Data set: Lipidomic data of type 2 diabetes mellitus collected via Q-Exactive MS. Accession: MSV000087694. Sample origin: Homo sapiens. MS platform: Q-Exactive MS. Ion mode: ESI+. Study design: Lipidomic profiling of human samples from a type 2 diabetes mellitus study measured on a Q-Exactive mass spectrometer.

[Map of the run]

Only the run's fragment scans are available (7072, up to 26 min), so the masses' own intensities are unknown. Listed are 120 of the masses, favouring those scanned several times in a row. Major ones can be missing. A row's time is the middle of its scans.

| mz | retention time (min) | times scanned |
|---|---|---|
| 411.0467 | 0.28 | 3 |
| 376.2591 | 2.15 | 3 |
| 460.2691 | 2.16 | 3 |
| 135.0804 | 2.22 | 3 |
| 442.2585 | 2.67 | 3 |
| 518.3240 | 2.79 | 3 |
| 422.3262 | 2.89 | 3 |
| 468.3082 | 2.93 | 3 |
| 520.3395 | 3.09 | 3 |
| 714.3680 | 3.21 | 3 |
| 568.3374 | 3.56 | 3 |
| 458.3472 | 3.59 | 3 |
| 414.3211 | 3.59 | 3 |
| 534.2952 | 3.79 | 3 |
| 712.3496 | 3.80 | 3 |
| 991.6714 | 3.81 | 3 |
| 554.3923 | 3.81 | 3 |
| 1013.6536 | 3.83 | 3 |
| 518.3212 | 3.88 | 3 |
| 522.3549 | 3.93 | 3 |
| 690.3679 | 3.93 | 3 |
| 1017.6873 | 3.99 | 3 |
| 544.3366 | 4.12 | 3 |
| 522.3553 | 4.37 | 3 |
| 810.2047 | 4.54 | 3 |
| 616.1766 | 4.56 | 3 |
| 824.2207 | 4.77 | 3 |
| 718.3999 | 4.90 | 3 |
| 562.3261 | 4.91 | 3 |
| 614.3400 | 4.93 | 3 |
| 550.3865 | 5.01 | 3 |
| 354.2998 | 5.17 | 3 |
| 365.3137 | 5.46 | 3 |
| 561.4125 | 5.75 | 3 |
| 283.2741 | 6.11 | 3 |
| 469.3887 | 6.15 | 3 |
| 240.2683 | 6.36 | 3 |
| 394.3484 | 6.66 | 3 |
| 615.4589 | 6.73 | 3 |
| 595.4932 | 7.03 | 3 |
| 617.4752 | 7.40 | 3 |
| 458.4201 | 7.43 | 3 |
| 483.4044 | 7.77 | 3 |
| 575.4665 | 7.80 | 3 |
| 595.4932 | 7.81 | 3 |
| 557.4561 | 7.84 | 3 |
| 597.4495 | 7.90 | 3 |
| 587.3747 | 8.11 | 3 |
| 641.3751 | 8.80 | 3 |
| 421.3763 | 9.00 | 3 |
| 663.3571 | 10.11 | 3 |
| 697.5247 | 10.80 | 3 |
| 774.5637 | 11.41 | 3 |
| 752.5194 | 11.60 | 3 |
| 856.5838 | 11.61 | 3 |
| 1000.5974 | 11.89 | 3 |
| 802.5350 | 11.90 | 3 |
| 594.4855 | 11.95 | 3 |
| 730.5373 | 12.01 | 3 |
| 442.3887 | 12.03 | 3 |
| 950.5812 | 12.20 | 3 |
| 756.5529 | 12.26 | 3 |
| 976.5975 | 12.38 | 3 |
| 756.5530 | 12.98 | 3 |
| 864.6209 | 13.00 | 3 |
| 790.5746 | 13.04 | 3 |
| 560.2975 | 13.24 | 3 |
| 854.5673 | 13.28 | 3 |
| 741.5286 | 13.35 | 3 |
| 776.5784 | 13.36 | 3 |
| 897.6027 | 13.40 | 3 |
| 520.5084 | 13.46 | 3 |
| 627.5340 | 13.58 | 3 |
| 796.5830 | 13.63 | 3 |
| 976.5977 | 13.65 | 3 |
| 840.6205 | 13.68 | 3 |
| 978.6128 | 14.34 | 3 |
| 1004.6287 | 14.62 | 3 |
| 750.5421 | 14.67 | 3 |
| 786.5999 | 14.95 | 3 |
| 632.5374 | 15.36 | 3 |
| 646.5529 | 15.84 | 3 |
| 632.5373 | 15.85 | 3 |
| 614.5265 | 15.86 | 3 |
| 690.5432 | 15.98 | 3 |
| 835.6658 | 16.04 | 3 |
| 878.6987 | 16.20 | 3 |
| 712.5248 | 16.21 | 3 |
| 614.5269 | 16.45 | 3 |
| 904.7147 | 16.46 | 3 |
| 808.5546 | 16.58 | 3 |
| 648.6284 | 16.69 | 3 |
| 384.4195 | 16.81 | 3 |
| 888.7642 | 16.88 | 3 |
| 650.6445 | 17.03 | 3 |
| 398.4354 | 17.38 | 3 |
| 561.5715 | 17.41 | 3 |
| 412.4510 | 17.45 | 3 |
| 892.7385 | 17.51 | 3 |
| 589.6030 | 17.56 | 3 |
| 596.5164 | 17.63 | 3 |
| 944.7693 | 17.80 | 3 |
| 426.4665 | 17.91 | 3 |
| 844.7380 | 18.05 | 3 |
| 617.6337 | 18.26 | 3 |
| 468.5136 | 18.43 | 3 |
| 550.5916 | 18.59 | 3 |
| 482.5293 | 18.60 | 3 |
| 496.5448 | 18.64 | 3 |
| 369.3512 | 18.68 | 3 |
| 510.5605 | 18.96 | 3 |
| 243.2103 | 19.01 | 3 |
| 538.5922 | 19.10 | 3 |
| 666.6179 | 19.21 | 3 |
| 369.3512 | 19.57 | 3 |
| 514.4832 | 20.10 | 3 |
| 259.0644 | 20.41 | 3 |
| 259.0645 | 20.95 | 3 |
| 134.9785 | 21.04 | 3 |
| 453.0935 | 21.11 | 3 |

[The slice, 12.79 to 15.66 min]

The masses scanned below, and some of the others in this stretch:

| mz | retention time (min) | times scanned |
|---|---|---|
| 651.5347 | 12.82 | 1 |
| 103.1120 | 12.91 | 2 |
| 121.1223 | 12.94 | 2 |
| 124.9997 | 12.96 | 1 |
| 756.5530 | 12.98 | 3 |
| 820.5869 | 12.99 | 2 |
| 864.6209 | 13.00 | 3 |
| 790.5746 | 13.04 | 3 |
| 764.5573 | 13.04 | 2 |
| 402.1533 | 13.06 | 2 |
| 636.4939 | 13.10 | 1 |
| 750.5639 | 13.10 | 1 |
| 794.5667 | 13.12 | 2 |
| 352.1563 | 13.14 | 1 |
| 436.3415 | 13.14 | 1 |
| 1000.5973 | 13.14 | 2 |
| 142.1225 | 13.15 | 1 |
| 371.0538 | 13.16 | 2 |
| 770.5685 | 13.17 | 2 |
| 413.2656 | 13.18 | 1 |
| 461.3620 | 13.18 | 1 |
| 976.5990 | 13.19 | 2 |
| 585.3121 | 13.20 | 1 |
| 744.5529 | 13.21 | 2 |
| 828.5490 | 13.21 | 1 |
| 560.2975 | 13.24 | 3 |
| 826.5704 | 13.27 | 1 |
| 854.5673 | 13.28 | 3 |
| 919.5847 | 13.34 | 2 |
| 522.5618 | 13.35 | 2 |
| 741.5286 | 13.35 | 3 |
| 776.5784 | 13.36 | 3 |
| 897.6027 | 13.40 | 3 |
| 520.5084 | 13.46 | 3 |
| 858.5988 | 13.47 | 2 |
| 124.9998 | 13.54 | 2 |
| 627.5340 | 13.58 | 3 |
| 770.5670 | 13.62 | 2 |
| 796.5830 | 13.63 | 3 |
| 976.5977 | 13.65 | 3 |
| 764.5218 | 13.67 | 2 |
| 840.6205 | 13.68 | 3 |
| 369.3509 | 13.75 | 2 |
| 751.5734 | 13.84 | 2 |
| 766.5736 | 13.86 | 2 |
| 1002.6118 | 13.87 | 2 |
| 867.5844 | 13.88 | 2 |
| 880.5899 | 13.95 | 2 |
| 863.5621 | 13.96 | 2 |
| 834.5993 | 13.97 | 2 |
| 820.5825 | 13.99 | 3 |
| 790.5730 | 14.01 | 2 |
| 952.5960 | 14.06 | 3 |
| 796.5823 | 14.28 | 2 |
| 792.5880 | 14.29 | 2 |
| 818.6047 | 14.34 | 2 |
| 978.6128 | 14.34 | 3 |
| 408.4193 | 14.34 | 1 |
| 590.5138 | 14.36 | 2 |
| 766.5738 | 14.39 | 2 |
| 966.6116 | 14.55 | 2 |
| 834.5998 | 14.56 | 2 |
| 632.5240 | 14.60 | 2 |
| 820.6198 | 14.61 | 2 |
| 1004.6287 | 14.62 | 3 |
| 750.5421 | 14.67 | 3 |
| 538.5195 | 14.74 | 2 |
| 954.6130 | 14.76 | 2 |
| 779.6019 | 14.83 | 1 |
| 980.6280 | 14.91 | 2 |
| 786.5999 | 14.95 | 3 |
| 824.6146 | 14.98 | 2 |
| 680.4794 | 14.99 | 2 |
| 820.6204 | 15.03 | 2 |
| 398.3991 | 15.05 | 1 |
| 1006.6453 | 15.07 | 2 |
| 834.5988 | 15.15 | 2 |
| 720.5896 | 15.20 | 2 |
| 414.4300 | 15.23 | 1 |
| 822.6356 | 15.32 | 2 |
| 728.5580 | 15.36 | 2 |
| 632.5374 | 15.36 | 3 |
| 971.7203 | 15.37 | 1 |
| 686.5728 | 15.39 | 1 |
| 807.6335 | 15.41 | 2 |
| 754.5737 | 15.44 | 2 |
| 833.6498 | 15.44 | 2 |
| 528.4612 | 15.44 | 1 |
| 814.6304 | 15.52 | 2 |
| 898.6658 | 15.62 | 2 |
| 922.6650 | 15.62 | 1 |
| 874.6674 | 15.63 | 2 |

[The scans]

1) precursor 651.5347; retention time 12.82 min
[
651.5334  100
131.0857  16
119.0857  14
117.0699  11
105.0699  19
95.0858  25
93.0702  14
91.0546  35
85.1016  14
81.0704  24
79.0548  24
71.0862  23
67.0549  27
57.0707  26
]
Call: Tentative composition C43H71O4+.

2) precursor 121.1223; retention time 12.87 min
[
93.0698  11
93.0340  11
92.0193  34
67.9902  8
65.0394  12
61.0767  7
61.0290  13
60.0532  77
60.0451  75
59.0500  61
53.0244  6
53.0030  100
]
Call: By mass alone: 61.0767 C2H9N2+. No confident formula. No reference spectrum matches.

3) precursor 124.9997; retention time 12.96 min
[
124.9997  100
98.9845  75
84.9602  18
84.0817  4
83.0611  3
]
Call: Tentative composition C2H6O4P+. May be an in-source fragment.

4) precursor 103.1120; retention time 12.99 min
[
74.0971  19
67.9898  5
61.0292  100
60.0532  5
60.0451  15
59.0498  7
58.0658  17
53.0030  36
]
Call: By mass alone: 74.0971 C4H12N+, 59.0498 C3H7O+. No confident formula. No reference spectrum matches.

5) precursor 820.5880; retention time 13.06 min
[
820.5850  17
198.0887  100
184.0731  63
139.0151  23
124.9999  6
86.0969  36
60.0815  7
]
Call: Tentative composition C47H83NO8P+.

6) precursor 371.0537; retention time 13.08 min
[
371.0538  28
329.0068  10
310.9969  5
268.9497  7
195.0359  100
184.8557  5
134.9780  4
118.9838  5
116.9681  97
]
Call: Likely metal adduct ion.

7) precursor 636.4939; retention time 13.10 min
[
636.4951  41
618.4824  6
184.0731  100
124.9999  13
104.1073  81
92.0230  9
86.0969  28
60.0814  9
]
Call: Tentatively the lipid LPC 26:0 (C34H70NO7P, [M+H]+).

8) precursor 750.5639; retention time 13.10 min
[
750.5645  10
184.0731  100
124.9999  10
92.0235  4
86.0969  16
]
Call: Ion formula C40H81NO9P+; adduct and structure open.

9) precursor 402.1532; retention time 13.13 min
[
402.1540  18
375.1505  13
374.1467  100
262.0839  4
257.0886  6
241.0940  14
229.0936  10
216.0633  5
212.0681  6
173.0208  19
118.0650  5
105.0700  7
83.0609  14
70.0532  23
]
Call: By mass alone: 105.0700 C8H9+, 83.0609 C4H7N2+. No confident formula. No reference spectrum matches.

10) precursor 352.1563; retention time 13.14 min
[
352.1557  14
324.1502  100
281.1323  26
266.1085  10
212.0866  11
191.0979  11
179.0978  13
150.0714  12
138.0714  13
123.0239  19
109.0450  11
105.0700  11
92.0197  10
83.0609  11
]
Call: By mass alone: 105.0700 C8H9+, 83.0609 C4H7N2+. No confident formula. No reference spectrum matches.

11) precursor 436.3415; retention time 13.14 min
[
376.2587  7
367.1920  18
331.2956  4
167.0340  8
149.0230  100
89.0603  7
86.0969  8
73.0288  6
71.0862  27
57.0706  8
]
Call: Ion C26H46NO4+, likely [M+NH4]+ of C26H42O4; structure open.
Ranked candidates for C26H42O4 [M+NH4]+: Dinonyl phthalate, CCCCCCCCCOC(=O)c1ccccc1C(=O)OCCCCCCCCC (11%); Octyl decyl phthalate, CCCCCCCCCCOC(=O)c1ccccc1C(=O)OCCCCCCCC (5%); 1-O-heptyl 2-O-undecyl benzene-1,2-dicarboxylate, CCCCCCCCCCCOC(=O)c1ccccc1C(=O)OCCCCCCC (4%); bis(2-ethylheptyl) benzene-1,2-dicarboxylate, CCCCCC(CC)COC(=O)c1ccccc1C(=O)OCC(CC)CCCCC (3%); other (77%)

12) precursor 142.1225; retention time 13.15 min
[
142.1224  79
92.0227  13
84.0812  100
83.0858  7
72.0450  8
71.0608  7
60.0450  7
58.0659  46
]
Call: Ion C8H16NO+, likely [M+H]+ of C8H15NO; structure open.

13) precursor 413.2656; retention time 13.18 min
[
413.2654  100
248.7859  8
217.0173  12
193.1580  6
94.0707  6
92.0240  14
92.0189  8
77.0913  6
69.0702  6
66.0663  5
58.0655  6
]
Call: Tentative composition C24H38NaO4+. This scan alone may not settle the call.

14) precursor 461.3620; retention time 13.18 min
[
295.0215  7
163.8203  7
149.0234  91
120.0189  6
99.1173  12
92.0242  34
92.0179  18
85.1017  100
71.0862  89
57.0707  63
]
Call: Tentatively CC(C)CCCCCCCCOC(=O)c1ccccc1C(=O)OCCCCCCCC(C)C or a related isomer (C29H48O4, [M+H]+).
Ranked candidates for C29H48O4 [M+H]+: CC(C)CCCCCCCCOC(=O)c1ccccc1C(=O)OCCCCCCCC(C)C (16%); 1-O-decyl 2-O-undecyl benzene-1,2-dicarboxylate, CCCCCCCCCCCOC(=O)c1ccccc1C(=O)OCCCCCCCCCC (8%); CC(C)CCCCCCCCCCOC(=O)c1ccccc1C(=O)OCCCCCC(C)C (5%); 1-O-decyl 2-O-(9-methyldecyl) benzene-1,2-dicarboxylate, CCCCCCCCCCOC(=O)c1ccccc1C(=O)OCCCCCCCCC(C)C (4%); 2-O-(8-methylnonyl) 1-O-undecyl benzene-1,2-dicarboxylate, CCCCCCCCCCCOC(=O)c1ccccc1C(=O)OCCCCCCCC(C)C (3%); other (64%)

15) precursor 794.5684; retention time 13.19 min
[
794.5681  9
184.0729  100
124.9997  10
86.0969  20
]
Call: Tentative composition C45H81NO8P+.

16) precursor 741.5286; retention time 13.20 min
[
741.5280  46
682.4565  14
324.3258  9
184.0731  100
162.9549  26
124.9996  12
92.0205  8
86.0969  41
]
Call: Mass differences fit C3H9N to 682.4565. By mass alone: 86.0969 C5H12N+. No confident formula. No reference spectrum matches.

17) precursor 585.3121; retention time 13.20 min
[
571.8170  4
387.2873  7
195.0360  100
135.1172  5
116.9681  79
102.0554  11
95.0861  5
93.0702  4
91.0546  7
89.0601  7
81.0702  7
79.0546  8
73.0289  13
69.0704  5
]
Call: By mass alone: 102.0554 C4H8NO2+, 89.0601 C4H9O2+, 81.0702 C6H9+, 79.0546 C6H7+, 73.0289 C3H5O2+. No confident formula. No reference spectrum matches.

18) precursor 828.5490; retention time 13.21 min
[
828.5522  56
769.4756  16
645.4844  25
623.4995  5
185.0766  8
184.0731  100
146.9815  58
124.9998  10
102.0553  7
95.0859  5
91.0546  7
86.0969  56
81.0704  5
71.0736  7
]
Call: Tentative composition C46H80NNaO8P+.

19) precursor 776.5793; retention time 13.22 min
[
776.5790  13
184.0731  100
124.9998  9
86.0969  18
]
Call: Ion C42H83NO9P+, likely [M+H]+ of C42H82NO9P; structure open.

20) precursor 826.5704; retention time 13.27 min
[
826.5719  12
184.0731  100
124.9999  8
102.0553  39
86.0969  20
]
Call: By mass alone: 102.0553 C4H8NO2+, 86.0969 C5H12N+. No confident formula. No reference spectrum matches.

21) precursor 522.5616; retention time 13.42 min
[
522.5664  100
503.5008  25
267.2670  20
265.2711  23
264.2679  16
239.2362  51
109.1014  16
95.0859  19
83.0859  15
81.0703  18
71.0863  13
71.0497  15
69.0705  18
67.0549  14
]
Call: By mass alone: 109.1014 C8H13+, 95.0859 C7H11+, 81.0703 C6H9+, 71.0497 C4H7O+, 69.0705 C5H9+. No confident formula. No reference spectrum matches.

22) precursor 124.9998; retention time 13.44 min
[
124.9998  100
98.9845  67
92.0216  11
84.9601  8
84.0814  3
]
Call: Tentative composition C2H6O4P+. May be an in-source fragment.

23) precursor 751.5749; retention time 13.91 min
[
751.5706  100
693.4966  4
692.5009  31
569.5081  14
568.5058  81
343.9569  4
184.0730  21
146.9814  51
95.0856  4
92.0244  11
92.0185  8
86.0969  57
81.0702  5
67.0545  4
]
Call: Ion formula C41H81N2NaO6P+; adduct and structure open. Class: Sphingolipids.

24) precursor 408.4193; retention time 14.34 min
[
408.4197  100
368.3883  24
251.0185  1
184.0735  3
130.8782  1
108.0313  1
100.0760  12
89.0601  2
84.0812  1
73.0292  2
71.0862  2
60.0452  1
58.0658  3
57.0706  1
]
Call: Ion formula C27H54NO+; adduct and structure open.

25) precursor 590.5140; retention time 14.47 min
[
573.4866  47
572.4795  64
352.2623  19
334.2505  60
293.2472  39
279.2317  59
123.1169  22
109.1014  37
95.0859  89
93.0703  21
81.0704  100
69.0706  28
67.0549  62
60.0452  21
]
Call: Ion formula C37H68NO4+; adduct and structure open.

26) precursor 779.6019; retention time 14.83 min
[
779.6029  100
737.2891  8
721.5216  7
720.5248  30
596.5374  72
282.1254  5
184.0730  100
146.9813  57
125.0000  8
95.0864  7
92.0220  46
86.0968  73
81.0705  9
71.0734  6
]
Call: Ion formula C43H85N2NaO6P+; adduct and structure open. Class: Sphingolipids.

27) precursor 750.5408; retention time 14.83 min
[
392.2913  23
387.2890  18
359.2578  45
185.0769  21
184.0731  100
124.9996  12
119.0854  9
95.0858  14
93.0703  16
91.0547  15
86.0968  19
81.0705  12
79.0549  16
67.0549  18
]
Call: Ion formula C43H77NO7P+; adduct and structure open. Class: Glycerophospholipids.

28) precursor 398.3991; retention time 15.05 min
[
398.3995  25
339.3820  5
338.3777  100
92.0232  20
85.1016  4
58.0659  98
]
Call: Ion formula C25H52NO2+; adduct and structure open.

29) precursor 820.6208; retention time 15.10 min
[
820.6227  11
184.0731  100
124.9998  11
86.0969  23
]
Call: Ion C48H87NO7P+, likely [M+H]+ of C48H86NO7P; structure open.

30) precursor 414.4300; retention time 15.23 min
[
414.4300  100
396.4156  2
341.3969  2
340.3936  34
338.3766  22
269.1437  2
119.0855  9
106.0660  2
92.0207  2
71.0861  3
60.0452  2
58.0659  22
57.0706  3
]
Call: Ion formula C26H56NO2+; adduct and structure open.

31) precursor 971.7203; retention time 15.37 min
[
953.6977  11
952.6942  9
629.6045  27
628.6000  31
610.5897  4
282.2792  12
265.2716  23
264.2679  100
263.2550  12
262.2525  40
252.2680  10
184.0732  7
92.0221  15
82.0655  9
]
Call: Ion formula C54H100NO13+; adduct and structure open. What was isolated is the M+1 isotope of that ion.

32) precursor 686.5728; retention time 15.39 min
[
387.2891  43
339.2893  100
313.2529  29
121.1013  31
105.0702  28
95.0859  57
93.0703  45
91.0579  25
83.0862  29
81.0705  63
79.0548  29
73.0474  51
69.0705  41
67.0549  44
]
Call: Tentative composition C43H76NO5+.

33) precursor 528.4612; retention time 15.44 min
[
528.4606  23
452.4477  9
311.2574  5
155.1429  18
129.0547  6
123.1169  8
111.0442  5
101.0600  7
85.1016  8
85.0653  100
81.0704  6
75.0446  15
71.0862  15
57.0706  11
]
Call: Tentative composition C31H62NO5+.

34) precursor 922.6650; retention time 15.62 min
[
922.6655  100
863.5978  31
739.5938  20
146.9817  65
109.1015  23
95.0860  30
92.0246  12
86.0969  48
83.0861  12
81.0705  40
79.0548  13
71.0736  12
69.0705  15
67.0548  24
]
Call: Ion formula C54H94NNaO7P+; adduct and structure open. Another ion of the same compound would help confirm this.

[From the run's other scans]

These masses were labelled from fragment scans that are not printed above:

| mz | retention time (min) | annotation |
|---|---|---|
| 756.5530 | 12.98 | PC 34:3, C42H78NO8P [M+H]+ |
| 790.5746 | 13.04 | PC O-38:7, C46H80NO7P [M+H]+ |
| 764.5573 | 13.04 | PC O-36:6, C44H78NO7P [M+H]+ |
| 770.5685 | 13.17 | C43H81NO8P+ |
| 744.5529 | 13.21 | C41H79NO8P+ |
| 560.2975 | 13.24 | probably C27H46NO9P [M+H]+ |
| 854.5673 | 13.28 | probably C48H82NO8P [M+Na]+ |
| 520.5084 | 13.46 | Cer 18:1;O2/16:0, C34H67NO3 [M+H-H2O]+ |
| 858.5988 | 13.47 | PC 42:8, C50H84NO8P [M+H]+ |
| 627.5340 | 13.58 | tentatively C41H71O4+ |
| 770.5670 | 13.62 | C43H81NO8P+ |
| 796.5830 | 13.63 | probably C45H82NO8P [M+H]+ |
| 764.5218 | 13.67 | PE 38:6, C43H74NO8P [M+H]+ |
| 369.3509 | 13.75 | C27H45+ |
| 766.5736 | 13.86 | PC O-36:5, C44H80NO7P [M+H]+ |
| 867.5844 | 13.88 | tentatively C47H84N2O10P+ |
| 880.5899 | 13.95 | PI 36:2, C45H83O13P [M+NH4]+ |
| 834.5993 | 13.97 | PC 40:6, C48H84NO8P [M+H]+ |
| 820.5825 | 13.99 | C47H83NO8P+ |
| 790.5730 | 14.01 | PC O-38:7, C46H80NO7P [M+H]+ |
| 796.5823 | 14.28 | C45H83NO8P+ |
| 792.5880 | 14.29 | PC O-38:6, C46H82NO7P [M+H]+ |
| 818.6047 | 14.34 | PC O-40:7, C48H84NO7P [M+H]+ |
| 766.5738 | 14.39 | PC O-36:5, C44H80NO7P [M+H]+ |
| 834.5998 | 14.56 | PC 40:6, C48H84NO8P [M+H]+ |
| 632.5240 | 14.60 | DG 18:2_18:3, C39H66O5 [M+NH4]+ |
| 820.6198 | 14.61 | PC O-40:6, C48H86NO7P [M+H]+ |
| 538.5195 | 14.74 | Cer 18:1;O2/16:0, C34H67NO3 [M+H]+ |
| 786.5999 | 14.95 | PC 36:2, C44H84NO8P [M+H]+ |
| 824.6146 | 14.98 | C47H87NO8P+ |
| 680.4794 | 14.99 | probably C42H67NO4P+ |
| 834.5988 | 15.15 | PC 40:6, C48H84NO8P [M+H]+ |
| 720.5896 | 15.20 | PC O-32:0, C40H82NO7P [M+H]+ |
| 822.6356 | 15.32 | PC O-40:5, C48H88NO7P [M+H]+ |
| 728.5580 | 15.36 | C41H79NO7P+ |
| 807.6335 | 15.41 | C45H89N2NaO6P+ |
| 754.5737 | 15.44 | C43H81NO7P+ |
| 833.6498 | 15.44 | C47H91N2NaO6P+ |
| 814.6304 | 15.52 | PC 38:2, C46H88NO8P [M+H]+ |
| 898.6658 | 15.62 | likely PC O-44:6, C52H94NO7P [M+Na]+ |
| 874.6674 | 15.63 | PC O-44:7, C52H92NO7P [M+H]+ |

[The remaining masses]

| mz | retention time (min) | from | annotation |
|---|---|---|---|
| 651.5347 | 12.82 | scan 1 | tentatively C43H71O4+ |
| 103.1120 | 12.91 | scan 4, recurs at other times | unknown (perhaps background, or a peak's tail) |
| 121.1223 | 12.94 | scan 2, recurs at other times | unknown (perhaps background, or a peak's tail) |
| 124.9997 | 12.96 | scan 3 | tentatively C2H6O4P+ |
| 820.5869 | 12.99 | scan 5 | tentatively C47H83NO8P+ |
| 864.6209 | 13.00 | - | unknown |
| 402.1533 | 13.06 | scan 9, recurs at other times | unknown (perhaps background, or a peak's tail) |
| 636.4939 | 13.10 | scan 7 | tentatively LPC 26:0, C34H70NO7P [M+H]+ |
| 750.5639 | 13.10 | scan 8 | C40H81NO9P+ |
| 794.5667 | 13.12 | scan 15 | tentatively C45H81NO8P+ |
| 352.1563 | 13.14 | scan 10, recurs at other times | unknown (perhaps background, or a peak's tail) |
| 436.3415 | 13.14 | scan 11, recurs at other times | probably C26H42O4 [M+NH4]+ (perhaps background, or a peak's tail) |
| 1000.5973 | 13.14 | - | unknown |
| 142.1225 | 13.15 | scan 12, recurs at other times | probably C8H15NO [M+H]+ (perhaps background, or a peak's tail) |
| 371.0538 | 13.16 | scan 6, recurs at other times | probably a metal adduct ion (perhaps background, or a peak's tail) |
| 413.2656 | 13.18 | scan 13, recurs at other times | tentatively C24H38NaO4+ (perhaps background, or a peak's tail) |
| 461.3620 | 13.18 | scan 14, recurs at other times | tentatively CC(C)CCCCCCCCOC(=O)c1ccccc1C(=O)OCCCCCCCC(C)C or an isomer, C29H48O4 [M+H]+, usually a lab contaminant (perhaps background, or a peak's tail) |
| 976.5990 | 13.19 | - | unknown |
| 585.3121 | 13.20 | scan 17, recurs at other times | unknown (perhaps background, or a peak's tail) |
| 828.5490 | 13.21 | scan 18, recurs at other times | tentatively C46H80NNaO8P+ (perhaps background, or a peak's tail) |
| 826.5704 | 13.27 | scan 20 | unknown |
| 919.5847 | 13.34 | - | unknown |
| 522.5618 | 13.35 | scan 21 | unknown |
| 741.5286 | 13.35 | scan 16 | unknown |
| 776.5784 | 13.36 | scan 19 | probably C42H82NO9P [M+H]+ |
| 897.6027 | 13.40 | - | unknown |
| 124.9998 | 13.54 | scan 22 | tentatively C2H6O4P+ |
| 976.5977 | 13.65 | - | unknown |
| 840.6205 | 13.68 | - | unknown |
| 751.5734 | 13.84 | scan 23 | C41H81N2NaO6P+ |
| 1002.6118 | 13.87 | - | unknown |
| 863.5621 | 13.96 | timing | probably [M+H]+ of the molecule that gives 880.5899 (PI 36:2) |
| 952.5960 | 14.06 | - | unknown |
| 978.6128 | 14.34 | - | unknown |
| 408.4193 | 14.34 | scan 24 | C27H54NO+ |
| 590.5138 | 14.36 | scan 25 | C37H68NO4+ |
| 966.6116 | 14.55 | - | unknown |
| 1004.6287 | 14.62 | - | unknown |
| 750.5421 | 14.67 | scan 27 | C43H77NO7P+ |
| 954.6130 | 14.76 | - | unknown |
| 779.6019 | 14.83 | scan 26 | C43H85N2NaO6P+ |
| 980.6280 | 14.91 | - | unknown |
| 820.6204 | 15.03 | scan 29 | probably C48H86NO7P [M+H]+ |
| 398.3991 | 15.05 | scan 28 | probably C25H52NO2+ |
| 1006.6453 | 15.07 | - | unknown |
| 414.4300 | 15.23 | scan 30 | C26H56NO2+ |
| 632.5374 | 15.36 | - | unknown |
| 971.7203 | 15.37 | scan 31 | perhaps an isotope peak of C54H100NO13+ |
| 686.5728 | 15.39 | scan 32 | tentatively C43H76NO5+ |
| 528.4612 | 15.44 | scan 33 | tentatively C31H62NO5+ |
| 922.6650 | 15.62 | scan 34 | probably C54H94NNaO7P+ |

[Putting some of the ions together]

- At 13.95 min, 2 masses probably come from one molecule, PI 36:2 (C45H83O13P): 880.5899 [M+NH4]+ and 863.5621 [M+H]+.